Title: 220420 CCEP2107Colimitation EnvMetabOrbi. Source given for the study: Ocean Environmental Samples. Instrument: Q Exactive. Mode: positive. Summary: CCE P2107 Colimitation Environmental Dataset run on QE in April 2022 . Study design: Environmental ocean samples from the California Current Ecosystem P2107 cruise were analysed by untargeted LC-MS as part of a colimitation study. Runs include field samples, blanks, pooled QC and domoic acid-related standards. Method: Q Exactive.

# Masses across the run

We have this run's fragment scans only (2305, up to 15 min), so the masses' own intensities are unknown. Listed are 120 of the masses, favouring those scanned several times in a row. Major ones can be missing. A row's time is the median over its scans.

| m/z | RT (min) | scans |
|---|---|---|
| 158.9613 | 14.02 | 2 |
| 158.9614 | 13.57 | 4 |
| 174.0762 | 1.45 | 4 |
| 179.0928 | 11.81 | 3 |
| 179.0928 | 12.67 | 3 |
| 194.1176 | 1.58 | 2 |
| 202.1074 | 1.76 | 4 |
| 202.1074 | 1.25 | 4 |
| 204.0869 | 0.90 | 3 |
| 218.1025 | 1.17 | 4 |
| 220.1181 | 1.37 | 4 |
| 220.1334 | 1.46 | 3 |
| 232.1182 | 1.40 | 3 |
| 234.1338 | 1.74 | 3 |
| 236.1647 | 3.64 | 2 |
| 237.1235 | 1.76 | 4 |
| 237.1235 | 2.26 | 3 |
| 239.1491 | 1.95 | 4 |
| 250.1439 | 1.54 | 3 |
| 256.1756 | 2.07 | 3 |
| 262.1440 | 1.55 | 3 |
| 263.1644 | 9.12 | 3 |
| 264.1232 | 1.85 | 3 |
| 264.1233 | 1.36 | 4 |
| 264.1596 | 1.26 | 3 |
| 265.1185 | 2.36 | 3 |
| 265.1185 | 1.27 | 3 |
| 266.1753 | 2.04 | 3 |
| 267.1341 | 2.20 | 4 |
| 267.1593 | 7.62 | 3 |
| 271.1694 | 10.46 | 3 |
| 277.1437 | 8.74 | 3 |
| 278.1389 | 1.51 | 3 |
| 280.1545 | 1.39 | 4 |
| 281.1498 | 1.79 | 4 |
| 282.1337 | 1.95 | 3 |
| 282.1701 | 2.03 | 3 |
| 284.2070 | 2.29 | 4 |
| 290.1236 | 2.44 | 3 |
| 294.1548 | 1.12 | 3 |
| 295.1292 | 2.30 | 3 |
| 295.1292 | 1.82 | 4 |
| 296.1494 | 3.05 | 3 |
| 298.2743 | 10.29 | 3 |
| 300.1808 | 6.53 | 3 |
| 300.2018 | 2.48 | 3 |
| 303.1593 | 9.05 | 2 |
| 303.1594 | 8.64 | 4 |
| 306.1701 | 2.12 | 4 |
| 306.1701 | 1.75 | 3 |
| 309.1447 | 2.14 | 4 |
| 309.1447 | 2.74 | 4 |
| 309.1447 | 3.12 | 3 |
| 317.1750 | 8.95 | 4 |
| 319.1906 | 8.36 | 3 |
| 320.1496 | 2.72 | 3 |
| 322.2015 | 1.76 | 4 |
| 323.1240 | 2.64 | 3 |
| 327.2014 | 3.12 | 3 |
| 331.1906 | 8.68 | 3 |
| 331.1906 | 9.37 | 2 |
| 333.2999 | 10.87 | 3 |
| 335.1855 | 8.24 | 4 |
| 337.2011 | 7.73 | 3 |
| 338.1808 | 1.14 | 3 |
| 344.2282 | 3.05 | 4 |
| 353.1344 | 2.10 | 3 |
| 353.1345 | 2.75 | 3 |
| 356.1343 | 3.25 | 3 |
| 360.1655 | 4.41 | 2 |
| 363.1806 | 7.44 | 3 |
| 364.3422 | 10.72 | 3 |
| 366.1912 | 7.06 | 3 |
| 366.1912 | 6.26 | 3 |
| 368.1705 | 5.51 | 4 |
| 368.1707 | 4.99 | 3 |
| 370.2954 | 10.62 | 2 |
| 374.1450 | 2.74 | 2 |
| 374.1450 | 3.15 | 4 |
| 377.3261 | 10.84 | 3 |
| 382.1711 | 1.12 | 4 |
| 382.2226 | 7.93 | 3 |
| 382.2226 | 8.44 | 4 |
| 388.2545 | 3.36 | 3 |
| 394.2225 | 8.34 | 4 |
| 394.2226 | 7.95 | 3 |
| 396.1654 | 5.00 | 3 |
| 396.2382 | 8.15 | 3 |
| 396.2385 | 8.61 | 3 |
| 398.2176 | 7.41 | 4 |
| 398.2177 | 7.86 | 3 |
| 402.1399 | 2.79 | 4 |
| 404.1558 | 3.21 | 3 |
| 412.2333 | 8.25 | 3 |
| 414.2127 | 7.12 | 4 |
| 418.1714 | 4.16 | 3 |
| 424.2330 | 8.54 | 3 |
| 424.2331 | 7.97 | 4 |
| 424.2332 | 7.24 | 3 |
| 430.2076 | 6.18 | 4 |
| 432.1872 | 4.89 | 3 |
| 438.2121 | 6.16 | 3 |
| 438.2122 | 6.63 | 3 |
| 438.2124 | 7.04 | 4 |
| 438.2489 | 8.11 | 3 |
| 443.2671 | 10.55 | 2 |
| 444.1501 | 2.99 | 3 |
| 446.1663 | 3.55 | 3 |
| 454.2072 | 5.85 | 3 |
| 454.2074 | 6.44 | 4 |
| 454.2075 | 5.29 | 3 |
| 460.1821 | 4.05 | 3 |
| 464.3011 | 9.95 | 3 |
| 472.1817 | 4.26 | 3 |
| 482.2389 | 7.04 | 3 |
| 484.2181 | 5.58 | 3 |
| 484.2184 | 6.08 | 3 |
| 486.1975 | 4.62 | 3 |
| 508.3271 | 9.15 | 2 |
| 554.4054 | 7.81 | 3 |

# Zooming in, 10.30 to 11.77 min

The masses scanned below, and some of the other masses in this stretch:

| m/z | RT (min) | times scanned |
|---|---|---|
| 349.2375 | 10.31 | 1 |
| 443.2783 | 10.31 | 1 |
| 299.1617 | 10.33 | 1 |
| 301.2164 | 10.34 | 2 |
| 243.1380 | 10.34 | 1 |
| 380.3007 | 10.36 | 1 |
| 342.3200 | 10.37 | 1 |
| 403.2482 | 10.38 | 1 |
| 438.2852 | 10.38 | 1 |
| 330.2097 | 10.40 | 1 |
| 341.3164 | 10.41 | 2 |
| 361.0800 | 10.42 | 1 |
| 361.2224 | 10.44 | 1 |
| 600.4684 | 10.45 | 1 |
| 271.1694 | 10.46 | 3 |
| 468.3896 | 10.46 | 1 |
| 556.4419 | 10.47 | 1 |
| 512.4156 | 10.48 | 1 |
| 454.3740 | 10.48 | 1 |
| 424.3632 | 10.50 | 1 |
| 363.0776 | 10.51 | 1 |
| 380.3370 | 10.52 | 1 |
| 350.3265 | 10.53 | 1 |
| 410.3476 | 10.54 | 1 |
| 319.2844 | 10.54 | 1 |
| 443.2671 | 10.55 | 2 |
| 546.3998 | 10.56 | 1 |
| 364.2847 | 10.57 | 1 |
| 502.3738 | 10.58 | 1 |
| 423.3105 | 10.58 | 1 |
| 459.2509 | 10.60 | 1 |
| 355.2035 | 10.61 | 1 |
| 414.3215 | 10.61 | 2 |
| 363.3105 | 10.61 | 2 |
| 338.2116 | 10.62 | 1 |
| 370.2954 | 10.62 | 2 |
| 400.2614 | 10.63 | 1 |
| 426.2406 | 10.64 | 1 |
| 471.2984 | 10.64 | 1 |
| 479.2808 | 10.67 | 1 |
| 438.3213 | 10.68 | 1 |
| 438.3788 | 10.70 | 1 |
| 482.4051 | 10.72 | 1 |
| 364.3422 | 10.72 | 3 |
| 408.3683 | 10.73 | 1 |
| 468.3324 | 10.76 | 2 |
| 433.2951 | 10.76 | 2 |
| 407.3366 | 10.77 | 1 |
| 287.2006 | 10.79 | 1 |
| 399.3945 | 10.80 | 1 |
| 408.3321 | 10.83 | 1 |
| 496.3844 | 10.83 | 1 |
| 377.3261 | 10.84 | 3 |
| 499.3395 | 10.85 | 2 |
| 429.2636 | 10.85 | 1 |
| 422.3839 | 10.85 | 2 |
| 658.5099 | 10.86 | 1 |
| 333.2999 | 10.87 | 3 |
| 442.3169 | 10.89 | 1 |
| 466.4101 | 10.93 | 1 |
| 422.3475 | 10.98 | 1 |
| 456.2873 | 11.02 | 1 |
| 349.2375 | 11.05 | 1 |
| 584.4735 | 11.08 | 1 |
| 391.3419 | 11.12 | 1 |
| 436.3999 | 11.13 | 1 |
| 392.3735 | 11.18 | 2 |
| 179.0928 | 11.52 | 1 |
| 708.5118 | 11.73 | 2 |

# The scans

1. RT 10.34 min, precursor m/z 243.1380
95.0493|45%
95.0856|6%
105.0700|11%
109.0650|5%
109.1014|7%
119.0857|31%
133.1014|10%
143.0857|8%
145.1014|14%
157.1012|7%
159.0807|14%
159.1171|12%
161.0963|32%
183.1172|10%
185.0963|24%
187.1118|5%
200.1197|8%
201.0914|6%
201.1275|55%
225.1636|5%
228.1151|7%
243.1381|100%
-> Ion formula C16H19O2+; adduct and structure open. Estimated probability 1.00.
Peak assignments:
  243.1381 C16H19O2+ precursor
  228.1151 C15H16O2+•
  201.1275 C14H17O+ (loss of C2H2O)
  201.0914 C13H13O2+ (loss of C3H6)
  200.1197 C14H16O+•
  187.1118 C13H15O+ (loss of C3H4O)
  185.0963 C13H13O+ (loss of C3H6O)
  183.1172 C14H15+ (loss of C2H4O2)
  161.0963 C11H13O+ (loss of C5H6O)
  159.1171 C12H15+ (loss of C4H4O2)
  159.0807 C11H11O+ (loss of C5H8O)
  157.1012 C12H13+ (loss of C4H6O2)
  143.0857 C11H11+
  119.0857 C9H11+
  109.1014 C8H13+
  109.0650 C7H9O+
  105.0700 C8H9+
  95.0856 C7H11+
  95.0493 C6H7O+

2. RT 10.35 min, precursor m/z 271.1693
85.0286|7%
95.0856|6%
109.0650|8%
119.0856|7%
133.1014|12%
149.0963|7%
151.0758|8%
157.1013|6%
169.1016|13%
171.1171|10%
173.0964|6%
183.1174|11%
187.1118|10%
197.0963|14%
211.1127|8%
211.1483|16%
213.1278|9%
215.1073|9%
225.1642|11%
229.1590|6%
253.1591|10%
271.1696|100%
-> Ion formula C18H23O2+; adduct and structure open. Estimated probability 1.00.
Peak assignments:
  271.1696 C18H23O2+ precursor
  253.1591 C18H21O+ (loss of H2O)
  229.1590 C16H21O+ (loss of C2H2O)
  225.1642 C17H21+ (loss of CH2O2)
  215.1073 C14H15O2+ (loss of C4H8)
  213.1278 C15H17O+ (loss of C3H6O)
  211.1483 C16H19+ (loss of C2H4O2)
  211.1127 C15H15O+ (loss of C3H8O)
  197.0963 C14H13O+ (loss of C4H10O)
  187.1118 C13H15O+ (loss of C5H8O)
  183.1174 C14H15+ (loss of C4H8O2)
  173.0964 C12H13O+ (loss of C6H10O)
  171.1171 C13H15+
  169.1016 C13H13+
  157.1013 C12H13+
  151.0758 C9H11O2+
  149.0963 C10H13O+
  119.0856 C9H11+
  109.0650 C7H9O+
  95.0856 C7H11+
  85.0286 C4H5O2+

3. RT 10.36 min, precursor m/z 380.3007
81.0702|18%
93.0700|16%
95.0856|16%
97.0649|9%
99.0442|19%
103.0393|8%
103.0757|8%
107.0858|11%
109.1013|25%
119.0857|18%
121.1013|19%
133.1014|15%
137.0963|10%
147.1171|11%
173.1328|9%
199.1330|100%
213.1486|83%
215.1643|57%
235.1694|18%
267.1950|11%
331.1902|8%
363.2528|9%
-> C19H42NO6+; most likely C19H38O6 as [M+NH4]+. No structure assigned. Estimated probability 0.73.
Peak assignments:
  267.1950 C16H27O3+
  199.1330 C11H19O3+
  173.1328 C13H17+
  147.1171 C11H15+
  137.0963 C9H13O+
  121.1013 C9H13+
  119.0857 C9H11+
  109.1013 C8H13+
  107.0858 C8H11+
  103.0757 C5H11O2+
  103.0393 C4H7O3+
  99.0442 C5H7O2+
  97.0649 C6H9O+
  95.0856 C7H11+
  93.0700 C7H9+
  81.0702 C6H9+

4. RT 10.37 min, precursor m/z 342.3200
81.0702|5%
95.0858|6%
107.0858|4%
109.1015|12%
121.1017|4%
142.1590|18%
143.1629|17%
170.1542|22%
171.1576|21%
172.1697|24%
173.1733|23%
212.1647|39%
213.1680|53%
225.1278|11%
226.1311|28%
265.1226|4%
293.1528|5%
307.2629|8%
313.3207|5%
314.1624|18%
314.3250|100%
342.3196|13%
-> Best ion formula, uncertain: C20H41N2O2+. The selected precursor is its M+1 isotope peak.

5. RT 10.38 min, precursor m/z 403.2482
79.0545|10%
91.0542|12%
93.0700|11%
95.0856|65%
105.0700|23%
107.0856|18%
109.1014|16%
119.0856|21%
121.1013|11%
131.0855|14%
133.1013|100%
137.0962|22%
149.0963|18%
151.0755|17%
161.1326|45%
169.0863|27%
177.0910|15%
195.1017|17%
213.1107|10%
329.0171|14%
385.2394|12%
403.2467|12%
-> Ion formula C24H35O5+; adduct and structure open. Estimated probability 1.00.
Peak assignments:
  403.2467 C24H35O5+ precursor
  195.1017 C11H15O3+
  177.0910 C11H13O2+
  169.0863 C9H13O3+
  161.1326 C12H17+
  151.0755 C9H11O2+
  149.0963 C10H13O+
  137.0962 C9H13O+
  131.0855 C10H11+
  121.1013 C9H13+
  119.0856 C9H11+
  109.1014 C8H13+
  107.0856 C8H11+
  105.0700 C8H9+
  95.0856 C7H11+
  93.0700 C7H9+
  91.0542 C7H7+
  79.0545 C6H7+

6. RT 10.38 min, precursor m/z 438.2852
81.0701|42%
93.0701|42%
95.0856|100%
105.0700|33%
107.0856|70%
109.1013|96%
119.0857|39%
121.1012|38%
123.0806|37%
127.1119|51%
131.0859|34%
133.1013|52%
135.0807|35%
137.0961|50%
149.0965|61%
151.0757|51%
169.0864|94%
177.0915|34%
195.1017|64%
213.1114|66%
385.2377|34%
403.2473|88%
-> C24H40NO6+; most likely C24H36O6 as [M+NH4]+. No structure assigned. Estimated probability 0.95.
Peak assignments:
  403.2473 C24H35O5+ (loss of H2O + NH3)
  385.2377 C24H33O4+ (loss of 2 H2O + NH3)
  195.1017 C11H15O3+
  177.0915 C11H13O2+
  169.0864 C9H13O3+
  151.0757 C9H11O2+
  149.0965 C10H13O+
  137.0961 C9H13O+
  135.0807 C9H11O+
  131.0859 C10H11+
  127.1119 C8H15O+
  123.0806 C8H11O+
  121.1012 C9H13+
  119.0857 C9H11+
  109.1013 C8H13+
  107.0856 C8H11+
  105.0700 C8H9+
  95.0856 C7H11+
  93.0701 C7H9+
  81.0701 C6H9+

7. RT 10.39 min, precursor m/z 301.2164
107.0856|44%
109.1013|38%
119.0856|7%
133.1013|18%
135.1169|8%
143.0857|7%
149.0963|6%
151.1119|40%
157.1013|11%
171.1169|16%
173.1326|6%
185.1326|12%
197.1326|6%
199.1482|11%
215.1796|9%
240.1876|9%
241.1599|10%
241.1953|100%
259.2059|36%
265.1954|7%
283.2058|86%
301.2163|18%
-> Ion formula C20H29O2+; adduct and structure open. Estimated probability 1.00.
Peak assignments:
  301.2163 C20H29O2+ precursor
  283.2058 C20H27O+ (loss of H2O)
  265.1954 C20H25+ (loss of 2 H2O)
  259.2059 C18H27O+ (loss of C2H2O)
  241.1953 C18H25+ (loss of C2H4O2)
  241.1599 C17H21O+ (loss of C3H8O)
  215.1796 C16H23+ (loss of C4H6O2)
  199.1482 C15H19+
  197.1326 C15H17+
  185.1326 C14H17+
  173.1326 C13H17+
  171.1169 C13H15+
  157.1013 C12H13+
  151.1119 C10H15O+
  149.0963 C10H13O+
  143.0857 C11H11+
  135.1169 C10H15+
  119.0856 C9H11+
  109.1013 C8H13+
  107.0856 C8H11+

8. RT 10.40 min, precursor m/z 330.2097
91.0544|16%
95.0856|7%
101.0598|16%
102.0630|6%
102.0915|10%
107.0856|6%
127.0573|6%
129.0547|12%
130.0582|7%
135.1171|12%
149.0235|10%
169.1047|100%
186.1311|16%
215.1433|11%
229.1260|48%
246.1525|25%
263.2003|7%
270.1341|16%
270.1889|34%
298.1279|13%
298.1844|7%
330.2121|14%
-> C17H32NO3S+; most likely C17H31NO3S as [M+H]+. No structure assigned. Estimated probability 0.89.
Peak assignments:
  330.2121 C17H32NO3S+ precursor
  298.1844 C16H28NO2S+ (loss of CH4O)
  270.1889 C15H28NOS+ (loss of C2H4O2)
  263.2003 C17H27O2+
  246.1525 C12H24NO2S+ (loss of C5H8O)
  229.1260 C12H21O2S+
  215.1433 C15H19O+
  186.1311 C10H20NS+
  169.1047 C10H17S+
  135.1171 C10H15+
  129.0547 C6H9O3+
  127.0573 C7H11S+
  107.0856 C8H11+
  102.0915 C5H12NO+
  101.0598 C5H9O2+
  95.0856 C7H11+
  91.0544 C7H7+

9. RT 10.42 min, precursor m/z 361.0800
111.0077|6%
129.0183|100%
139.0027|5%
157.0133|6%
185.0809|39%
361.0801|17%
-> Low-mass fragments fit 157.0133 C6H5O5+, 129.0183 C5H5O4+, 111.0077 C5H3O3+. Ranked ion formulas (unconfirmed): C13H18N2O8P+, score 0.31; C14H18ClN2O7+, score 0.26. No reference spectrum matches.

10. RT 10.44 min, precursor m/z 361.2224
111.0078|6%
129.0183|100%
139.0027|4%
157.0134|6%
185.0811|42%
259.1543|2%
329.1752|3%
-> C18H32O7, seen as [M+H]+. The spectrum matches Tributyl citrate, CCCCOC(=O)CC(O)(CC(=O)OCCCC)C(=O)OCCCC (MSI level 2). Class: Carboxylic acids and derivatives.
Peak assignments:
  185.0811 C9H13O4+
  157.0134 C6H5O5+
  129.0183 C5H5O4+
  111.0078 C5H3O3+

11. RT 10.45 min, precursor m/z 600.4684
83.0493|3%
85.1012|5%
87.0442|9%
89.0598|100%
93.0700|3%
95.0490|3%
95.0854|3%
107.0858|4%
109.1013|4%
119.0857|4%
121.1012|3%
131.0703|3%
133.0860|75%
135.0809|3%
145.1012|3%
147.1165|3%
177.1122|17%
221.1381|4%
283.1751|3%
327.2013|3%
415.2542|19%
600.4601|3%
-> Likely Polidocanol, CCCCCCCCCCCCOCCOCCOCCOCCOCCOCCOCCOCCOCCO or a close isomer (C30H62O10, [M+NH4]+). Estimated probability 0.83. Class: Organooxygen compounds.
Peak assignments:
  415.2542 C18H39O10+
  221.1381 C10H21O5+
  177.1122 C8H17O4+
  107.0858 C8H11+
  89.0598 C4H9O2+
  87.0442 C4H7O2+
  85.1012 C6H13+

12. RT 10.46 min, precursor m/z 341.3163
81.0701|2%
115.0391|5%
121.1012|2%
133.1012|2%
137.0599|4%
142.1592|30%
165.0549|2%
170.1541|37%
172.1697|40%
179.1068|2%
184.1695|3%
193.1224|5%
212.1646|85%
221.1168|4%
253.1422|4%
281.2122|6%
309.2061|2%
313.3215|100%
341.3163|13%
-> C20H41N2O2+; most likely C20H40N2O2 as [M+H]+. No structure assigned. Estimated probability 0.80.
Peak assignments:
  341.3163 C20H41N2O2+ precursor
  313.3215 C19H41N2O+ (loss of CO)
  212.1646 C12H22NO2+
  172.1697 C10H22NO+
  170.1541 C10H20NO+
  142.1592 C9H20N+
  137.0599 C8H9O2+

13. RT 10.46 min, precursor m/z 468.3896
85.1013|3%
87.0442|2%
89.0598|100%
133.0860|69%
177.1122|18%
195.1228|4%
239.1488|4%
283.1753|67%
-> C24H54NO7+; most likely C24H50O7 as [M+NH4]+. No structure assigned. Estimated probability 0.84. Class: Organooxygen compounds.
Candidates for C24H50O7 [M+NH4]+, with the chance of each:
  Hexaethylene glycol monododecyl ether, CCCCCCCCCCCCOCCOCCOCCOCCOCCOCCO: 0.29
  CCCCCCCCCCC(C)OCCOCCOCCOCCOCCOCCO (in silico): 0.05
  not listed: 0.66
Peak assignments:
  283.1753 C12H27O7+
  239.1488 C10H23O6+
  195.1228 C8H19O5+

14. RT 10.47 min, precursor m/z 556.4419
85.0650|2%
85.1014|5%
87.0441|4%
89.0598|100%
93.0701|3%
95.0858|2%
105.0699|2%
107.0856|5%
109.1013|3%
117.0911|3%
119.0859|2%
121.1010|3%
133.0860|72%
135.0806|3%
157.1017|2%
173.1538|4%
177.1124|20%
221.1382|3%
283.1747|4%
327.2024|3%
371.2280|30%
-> Likely Octaethylene glycol monododecyl ether, CCCCCCCCCCCCOCCOCCOCCOCCOCCOCCOCCOCCO or a close isomer (C28H58O9, [M+NH4]+). Estimated probability 0.72. Class: Organooxygen compounds.
Peak assignments:
  371.2280 C16H35O9+
  177.1124 C8H17O4+
  173.1538 C10H21O2+
  107.0856 C8H11+
  89.0598 C4H9O2+
  87.0441 C4H7O2+
  85.1014 C6H13+

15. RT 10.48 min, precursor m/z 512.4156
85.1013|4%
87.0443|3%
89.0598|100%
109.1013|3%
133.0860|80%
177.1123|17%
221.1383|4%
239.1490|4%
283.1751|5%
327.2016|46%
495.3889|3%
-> C26H58NO8+; most likely C26H54O8 as [M+NH4]+. No structure assigned. Estimated probability 0.96. Class: Organooxygen compounds.
Peak assignments:
  327.2016 C14H31O8+
  283.1751 C12H27O7+
  239.1490 C10H23O6+
  221.1383 C10H21O5+
  177.1123 C8H17O4+
  89.0598 C4H9O2+

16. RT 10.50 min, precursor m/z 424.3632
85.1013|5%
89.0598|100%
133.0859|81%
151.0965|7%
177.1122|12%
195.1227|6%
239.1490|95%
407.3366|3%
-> [M+NH4]+ of C22H46O6: Laureth-5, CCCCCCCCCCCCOCCOCCOCCOCCOCCO, or an isomer much like it. Estimated probability 0.93. Class: Organooxygen compounds.
Candidates for C22H46O6 [M+NH4]+, with the chance of each:
  Laureth-5, CCCCCCCCCCCCOCCOCCOCCOCCOCCO: 0.49
  not listed: 0.51
Peak assignments:
  239.1490 C10H23O6+
  195.1227 C8H19O5+
  151.0965 C6H15O4+
  85.1013 C6H13+

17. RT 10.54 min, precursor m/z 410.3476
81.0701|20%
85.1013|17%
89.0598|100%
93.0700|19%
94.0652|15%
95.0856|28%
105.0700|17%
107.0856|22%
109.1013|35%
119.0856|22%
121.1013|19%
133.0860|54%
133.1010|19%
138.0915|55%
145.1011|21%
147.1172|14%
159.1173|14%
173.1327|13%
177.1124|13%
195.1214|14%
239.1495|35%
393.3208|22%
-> Ion formula C21H48NO6+; adduct and structure open. Estimated probability 0.97. Class: Organooxygen compounds.
Peak assignments:
  393.3208 C21H45O6+ (loss of NH3)
  239.1495 C10H23O6+
  173.1327 C13H17+
  159.1173 C12H15+
  147.1172 C11H15+
  121.1013 C9H13+
  119.0856 C9H11+
  109.1013 C8H13+
  107.0856 C8H11+
  105.0700 C8H9+
  95.0856 C7H11+
  93.0700 C7H9+
  85.1013 C6H13+
  81.0701 C6H9+

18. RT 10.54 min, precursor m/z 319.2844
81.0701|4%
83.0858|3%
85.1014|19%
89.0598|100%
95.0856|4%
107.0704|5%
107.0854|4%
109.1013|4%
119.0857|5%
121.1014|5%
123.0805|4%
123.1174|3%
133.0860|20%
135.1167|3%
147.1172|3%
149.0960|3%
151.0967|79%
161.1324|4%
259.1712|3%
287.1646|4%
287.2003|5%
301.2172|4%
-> Tentative: Triethylene Glycol Monododecyl Ether (C18H38O4, [M+H]+), CCCCCCCCCCCCOCCOCCOCCO, or a close isomer. The spectrum does not place double bonds or branches.
Peak assignments:
  151.0967 C6H15O4+
  107.0704 C4H11O3+
  85.1014 C6H13+

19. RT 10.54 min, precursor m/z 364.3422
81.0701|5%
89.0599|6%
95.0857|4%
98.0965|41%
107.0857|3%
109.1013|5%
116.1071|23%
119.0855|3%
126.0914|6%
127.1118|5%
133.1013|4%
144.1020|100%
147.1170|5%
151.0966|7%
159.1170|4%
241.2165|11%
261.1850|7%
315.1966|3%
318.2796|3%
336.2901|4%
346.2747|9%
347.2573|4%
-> Best ion formula, uncertain: C20H46NO4+. A better scan would help confirm this. Estimated probability 0.72.
Peak assignments:
  151.0966 C6H15O4+
  147.1170 C11H15+
  127.1118 C8H15O+
  109.1013 C8H13+
  81.0701 C6H9+

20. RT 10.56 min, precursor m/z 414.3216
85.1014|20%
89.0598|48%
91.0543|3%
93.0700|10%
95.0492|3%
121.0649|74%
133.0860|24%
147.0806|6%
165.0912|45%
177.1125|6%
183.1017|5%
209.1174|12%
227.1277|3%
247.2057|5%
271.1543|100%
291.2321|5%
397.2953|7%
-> C23H44NO5+; most likely C23H40O5 as [M+NH4]+. No structure assigned. Estimated probability 1.00.
Peak assignments:
  397.2953 C23H41O5+ (loss of NH3)
  271.1543 C14H23O5+
  209.1174 C12H17O3+
  183.1017 C10H15O3+
  165.0912 C10H13O2+
  147.0806 C10H11O+
  121.0649 C8H9O+
  93.0700 C7H9+
  85.1014 C6H13+

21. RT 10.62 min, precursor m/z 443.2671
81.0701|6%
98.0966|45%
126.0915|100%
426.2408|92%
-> Neutral losses: NH3 to 426.2408. Ranked ion formulas (unconfirmed): C27H36N2NaO2+, score 0.59; C23H40ClN2O4+, score 0.09. If right, neutral C27H36N2O2, [M+Na]+. If C27H36N2NaO2+: assigned product ions: 426.2408 C27H33NNaO2+, 126.0915 C7H12NO+, 98.0966 C6H12N+, 81.0701 C6H9+. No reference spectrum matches.

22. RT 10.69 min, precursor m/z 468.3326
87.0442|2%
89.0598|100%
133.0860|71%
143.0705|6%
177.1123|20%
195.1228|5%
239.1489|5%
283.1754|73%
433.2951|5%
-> Best ion formula, uncertain: C26H46NO6+. Estimated probability 0.67.
Peak assignments:
  433.2951 C26H41O5+ (loss of H2O + NH3)
  239.1489 C10H23O6+
  195.1228 C8H19O5+
  143.0705 C7H11O3+

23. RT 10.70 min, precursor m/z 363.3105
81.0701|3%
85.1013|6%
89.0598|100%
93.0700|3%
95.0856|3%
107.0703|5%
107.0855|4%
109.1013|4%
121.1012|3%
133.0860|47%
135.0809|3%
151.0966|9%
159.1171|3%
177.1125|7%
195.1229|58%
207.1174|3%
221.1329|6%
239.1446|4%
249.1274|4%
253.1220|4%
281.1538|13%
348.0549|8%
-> Tentatively 3,6,9,12-Tetraoxatetracosan-1-ol, CCCCCCCCCCCCOCCOCCOCCOCCO or a related isomer (C20H42O5, [M+H]+). Estimated probability 0.56. Class: Organooxygen compounds.
Candidates for C20H42O5 [M+H]+, with the chance of each:
  3,6,9,12-Tetraoxatetracosan-1-ol, CCCCCCCCCCCCOCCOCCOCCOCCO: 0.29
  2-[2-[2-[2-(3-methylundecoxy)ethoxy]ethoxy]ethoxy]ethanol, CCCCCCCCC(C)CCOCCOCCOCCOCCO: 0.03
  not listed: 0.68
Peak assignments:
  195.1229 C8H19O5+
  151.0966 C6H15O4+
  109.1013 C8H13+
  107.0855 C8H11+
  107.0703 C4H11O3+
  85.1013 C6H13+

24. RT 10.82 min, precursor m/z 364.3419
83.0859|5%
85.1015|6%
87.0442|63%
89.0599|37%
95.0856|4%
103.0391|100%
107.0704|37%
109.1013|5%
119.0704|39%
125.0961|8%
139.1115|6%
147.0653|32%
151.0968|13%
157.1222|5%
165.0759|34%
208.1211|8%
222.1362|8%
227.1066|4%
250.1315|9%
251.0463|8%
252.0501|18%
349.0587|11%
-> C20H46NO4+; most likely C20H42O4 as [M+NH4]+. No structure assigned. A better scan would help confirm this. Estimated probability 0.70.
Peak assignments:
  157.1222 C9H17O2+
  151.0968 C6H15O4+
  139.1115 C9H15O+
  125.0961 C8H13O+
  119.0704 C5H11O3+
  109.1013 C8H13+
  107.0704 C4H11O3+
  103.0391 C4H7O3+
  95.0856 C7H11+
  87.0442 C4H7O2+
  85.1015 C6H13+
  83.0859 C6H11+

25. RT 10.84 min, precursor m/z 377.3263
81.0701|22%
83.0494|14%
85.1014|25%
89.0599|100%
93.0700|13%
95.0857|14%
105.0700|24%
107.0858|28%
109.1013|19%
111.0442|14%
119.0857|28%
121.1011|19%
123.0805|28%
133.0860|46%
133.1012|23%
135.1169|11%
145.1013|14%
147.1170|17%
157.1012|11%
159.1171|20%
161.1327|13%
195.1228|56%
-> Best ion formula, uncertain: C21H45O5+. Estimated probability 0.57.
Candidates for C21H44O5 [M+H]+, with the chance of each:
  2-[2-[2-(2-tridecoxyethoxy)ethoxy]ethoxy]ethanol, CCCCCCCCCCCCCOCCOCCOCCOCCO: 0.20
  2-[2-[2-(2-tridecan-7-yloxyethoxy)ethoxy]ethoxy]ethanol, CCCCCCC(CCCCCC)OCCOCCOCCOCCO: 0.06
  2-[2-[2-(2-tridecan-5-yloxyethoxy)ethoxy]ethoxy]ethanol, CCCCCCCCC(CCCC)OCCOCCOCCOCCO: 0.05
  2-[2-[2-(2-tridecan-6-yloxyethoxy)ethoxy]ethoxy]ethanol, CCCCCCCC(CCCCC)OCCOCCOCCOCCO: 0.04
  CC(C)CCCCOCCOCCOCCOCCOCCCC(C)C: 0.04
  not listed: 0.61
Peak assignments:
  195.1228 C8H19O5+
  161.1327 C12H17+
  159.1171 C12H15+
  147.1170 C11H15+
  135.1169 C10H15+
  123.0805 C8H11O+
  121.1011 C9H13+
  119.0857 C9H11+
  111.0442 C6H7O2+
  109.1013 C8H13+
  107.0858 C8H11+
  105.0700 C8H9+
  95.0857 C7H11+
  93.0700 C7H9+
  85.1014 C6H13+
  83.0494 C5H7O+
  81.0701 C6H9+

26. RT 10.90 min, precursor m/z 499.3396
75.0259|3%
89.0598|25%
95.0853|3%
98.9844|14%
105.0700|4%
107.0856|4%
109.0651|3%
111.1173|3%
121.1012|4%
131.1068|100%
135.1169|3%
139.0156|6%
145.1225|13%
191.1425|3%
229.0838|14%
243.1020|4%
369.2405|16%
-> Best ion formula, uncertain: C24H52O8P+. Estimated probability 0.54.
Peak assignments:
  369.2405 C17H38O6P+
  229.0838 C7H18O6P+
  145.1225 C8H17O2+
  139.0156 C3H8O4P+
  131.1068 C7H15O2+
  107.0856 C8H11+
  98.9844 H4O4P+
  89.0598 C4H9O2+

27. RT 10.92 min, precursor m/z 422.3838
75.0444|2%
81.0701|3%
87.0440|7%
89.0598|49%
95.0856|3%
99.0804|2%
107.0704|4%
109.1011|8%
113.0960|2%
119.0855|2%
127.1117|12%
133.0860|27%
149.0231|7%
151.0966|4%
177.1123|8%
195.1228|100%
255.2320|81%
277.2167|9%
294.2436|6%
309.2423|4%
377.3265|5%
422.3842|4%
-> Tentatively 2-[2-[2-(2-pentadecoxyethoxy)ethoxy]ethoxy]ethanol, CCCCCCCCCCCCCCCOCCOCCOCCOCCO or a related isomer (C23H48O5, [M+NH4]+). Estimated probability 0.53.
Peak assignments:
  422.3842 C23H52NO5+ precursor
  377.3265 C21H45O5+ (loss of C2H7N)
  195.1228 C8H19O5+
  151.0966 C6H15O4+
  127.1117 C8H15O+
  109.1011 C8H13+
  87.0440 C4H7O2+

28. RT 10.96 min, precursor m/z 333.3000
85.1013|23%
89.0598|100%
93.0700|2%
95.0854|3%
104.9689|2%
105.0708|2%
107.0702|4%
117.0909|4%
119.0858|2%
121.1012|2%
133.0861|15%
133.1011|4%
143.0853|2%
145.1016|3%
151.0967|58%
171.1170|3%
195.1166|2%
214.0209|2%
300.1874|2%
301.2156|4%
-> Tentatively 2-[2-(2-tridecoxyethoxy)ethoxy]ethanol, CCCCCCCCCCCCCOCCOCCOCCO or a related isomer (C19H40O4, [M+H]+). Estimated probability 0.60. Class: Organooxygen compounds.
Peak assignments:
  151.0967 C6H15O4+
  117.0909 C6H13O2+
  107.0702 C4H11O3+
  85.1013 C6H13+

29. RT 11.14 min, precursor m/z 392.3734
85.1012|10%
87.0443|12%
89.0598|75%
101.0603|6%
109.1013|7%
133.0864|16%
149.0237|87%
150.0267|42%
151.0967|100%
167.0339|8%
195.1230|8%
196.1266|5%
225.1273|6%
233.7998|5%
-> Likely 2-[2-(2-hexadecoxyethoxy)ethoxy]ethanol, CCCCCCCCCCCCCCCCOCCOCCOCCO or a close isomer (C22H46O4, [M+NH4]+). Estimated probability 0.72.
Peak assignments:
  151.0967 C6H15O4+
  109.1013 C8H13+
  101.0603 C5H9O2+
  87.0443 C4H7O2+
  85.1012 C6H13+

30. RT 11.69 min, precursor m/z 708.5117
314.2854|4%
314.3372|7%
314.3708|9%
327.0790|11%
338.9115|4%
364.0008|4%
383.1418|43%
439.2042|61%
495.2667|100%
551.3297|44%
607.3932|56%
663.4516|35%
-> Ranked ion formulas (unconfirmed): C44H71NO4P+, score 0.23. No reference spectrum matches.

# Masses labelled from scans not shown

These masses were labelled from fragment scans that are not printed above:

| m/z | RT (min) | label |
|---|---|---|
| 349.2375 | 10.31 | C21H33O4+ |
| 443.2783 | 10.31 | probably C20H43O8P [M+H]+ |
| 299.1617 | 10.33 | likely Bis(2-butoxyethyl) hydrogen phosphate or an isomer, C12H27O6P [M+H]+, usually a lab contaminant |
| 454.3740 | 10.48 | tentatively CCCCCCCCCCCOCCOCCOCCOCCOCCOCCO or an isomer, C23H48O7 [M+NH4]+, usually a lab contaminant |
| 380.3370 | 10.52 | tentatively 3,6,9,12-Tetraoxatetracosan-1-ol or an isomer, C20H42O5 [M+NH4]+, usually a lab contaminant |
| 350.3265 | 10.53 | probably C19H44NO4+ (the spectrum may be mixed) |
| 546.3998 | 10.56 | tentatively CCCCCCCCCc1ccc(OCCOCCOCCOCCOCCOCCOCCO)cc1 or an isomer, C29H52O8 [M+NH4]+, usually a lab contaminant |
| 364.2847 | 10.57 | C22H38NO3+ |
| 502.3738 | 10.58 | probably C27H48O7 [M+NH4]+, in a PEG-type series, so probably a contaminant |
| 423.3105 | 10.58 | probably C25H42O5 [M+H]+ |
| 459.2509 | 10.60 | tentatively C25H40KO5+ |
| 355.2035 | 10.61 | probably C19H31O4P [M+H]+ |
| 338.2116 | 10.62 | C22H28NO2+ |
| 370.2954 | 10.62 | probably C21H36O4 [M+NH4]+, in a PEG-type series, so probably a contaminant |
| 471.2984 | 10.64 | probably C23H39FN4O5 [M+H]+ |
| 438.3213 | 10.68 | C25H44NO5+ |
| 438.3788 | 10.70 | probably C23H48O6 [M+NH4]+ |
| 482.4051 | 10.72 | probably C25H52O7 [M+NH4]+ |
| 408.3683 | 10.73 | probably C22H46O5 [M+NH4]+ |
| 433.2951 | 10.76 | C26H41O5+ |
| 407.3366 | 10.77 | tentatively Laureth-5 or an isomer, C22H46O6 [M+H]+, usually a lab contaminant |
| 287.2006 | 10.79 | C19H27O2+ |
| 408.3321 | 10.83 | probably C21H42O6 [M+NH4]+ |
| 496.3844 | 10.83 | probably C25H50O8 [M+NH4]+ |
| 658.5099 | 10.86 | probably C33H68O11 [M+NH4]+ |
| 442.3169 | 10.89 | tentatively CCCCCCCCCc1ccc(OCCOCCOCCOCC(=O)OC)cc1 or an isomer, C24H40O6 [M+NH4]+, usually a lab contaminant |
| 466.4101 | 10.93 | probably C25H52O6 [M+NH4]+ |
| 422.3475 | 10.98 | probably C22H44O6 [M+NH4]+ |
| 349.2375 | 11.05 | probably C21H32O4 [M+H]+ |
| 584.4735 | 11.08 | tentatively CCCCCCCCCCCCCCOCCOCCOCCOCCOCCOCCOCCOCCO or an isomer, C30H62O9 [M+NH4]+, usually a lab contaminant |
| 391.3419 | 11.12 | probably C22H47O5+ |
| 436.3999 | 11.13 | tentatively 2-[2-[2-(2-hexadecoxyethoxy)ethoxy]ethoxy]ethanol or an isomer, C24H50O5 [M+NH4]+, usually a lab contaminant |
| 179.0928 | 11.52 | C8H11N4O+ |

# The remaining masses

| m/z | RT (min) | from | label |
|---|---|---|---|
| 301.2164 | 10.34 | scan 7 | C20H29O2+ |
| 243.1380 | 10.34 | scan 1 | C16H19O2+ |
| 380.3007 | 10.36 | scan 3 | probably C19H38O6 [M+NH4]+ |
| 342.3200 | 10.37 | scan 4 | perhaps an isotope peak of C20H41N2O2+ |
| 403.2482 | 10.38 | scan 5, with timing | probably [M+H-H2O]+ of the molecule that gives 438.2852 (C24H36O6) |
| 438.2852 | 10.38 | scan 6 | probably C24H36O6 [M+NH4]+ |
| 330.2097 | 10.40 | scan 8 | probably C17H31NO3S [M+H]+ |
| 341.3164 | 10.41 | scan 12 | probably C20H40N2O2 [M+H]+ |
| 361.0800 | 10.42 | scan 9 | not assigned |
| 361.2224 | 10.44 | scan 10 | putatively Tributyl citrate, C18H32O7 [M+H]+, usually a lab contaminant |
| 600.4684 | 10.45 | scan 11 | likely Polidocanol or an isomer, C30H62O10 [M+NH4]+, usually a lab contaminant |
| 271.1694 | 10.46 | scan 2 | C18H23O2+ |
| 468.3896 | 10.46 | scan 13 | probably C24H50O7 [M+NH4]+, in a PEG-type series, so probably a contaminant |
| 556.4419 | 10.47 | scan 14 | likely Octaethylene glycol monododecyl ether or an isomer, C28H58O9 [M+NH4]+, usually a lab contaminant |
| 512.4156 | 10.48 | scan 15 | probably C26H54O8 [M+NH4]+, in a PEG-type series, so probably a contaminant |
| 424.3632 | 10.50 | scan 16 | Laureth-5 or an isomer, C22H46O6 [M+NH4]+, usually a lab contaminant |
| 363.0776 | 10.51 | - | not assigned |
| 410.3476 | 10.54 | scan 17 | C21H48NO6+ |
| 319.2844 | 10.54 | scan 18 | tentatively Triethylene Glycol Monododecyl Ether or an isomer, C18H38O4 [M+H]+, usually a lab contaminant |
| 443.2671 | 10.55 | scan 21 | not assigned |
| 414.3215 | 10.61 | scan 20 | probably C23H40O5 [M+NH4]+, in a PEG-type series, so probably a contaminant |
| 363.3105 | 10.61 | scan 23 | tentatively 3,6,9,12-Tetraoxatetracosan-1-ol or an isomer, C20H42O5 [M+H]+, usually a lab contaminant |
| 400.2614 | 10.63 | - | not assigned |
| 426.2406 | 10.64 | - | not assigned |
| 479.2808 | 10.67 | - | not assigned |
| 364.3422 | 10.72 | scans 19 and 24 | probably C20H42O4 [M+NH4]+ |
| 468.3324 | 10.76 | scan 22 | tentatively C26H46NO6+ |
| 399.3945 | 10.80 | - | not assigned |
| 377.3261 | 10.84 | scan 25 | tentatively C21H45O5+ |
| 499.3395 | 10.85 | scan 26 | tentatively C24H52O8P+ |
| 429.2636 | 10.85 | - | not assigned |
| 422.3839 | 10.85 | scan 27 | tentatively 2-[2-[2-(2-pentadecoxyethoxy)ethoxy]ethoxy]ethanol or an isomer, C23H48O5 [M+NH4]+, usually a lab contaminant |
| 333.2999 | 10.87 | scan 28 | tentatively 2-[2-(2-tridecoxyethoxy)ethoxy]ethanol or an isomer, C19H40O4 [M+H]+, usually a lab contaminant |
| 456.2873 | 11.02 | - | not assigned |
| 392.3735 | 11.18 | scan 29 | likely 2-[2-(2-hexadecoxyethoxy)ethoxy]ethanol or an isomer, C22H46O4 [M+NH4]+, usually a lab contaminant |
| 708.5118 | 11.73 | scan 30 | not assigned |

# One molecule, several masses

- At 10.38 min, 2 masses probably come from one molecule, C24H36O6: 438.2852 [M+NH4]+ and 403.2482 [M+H-H2O]+.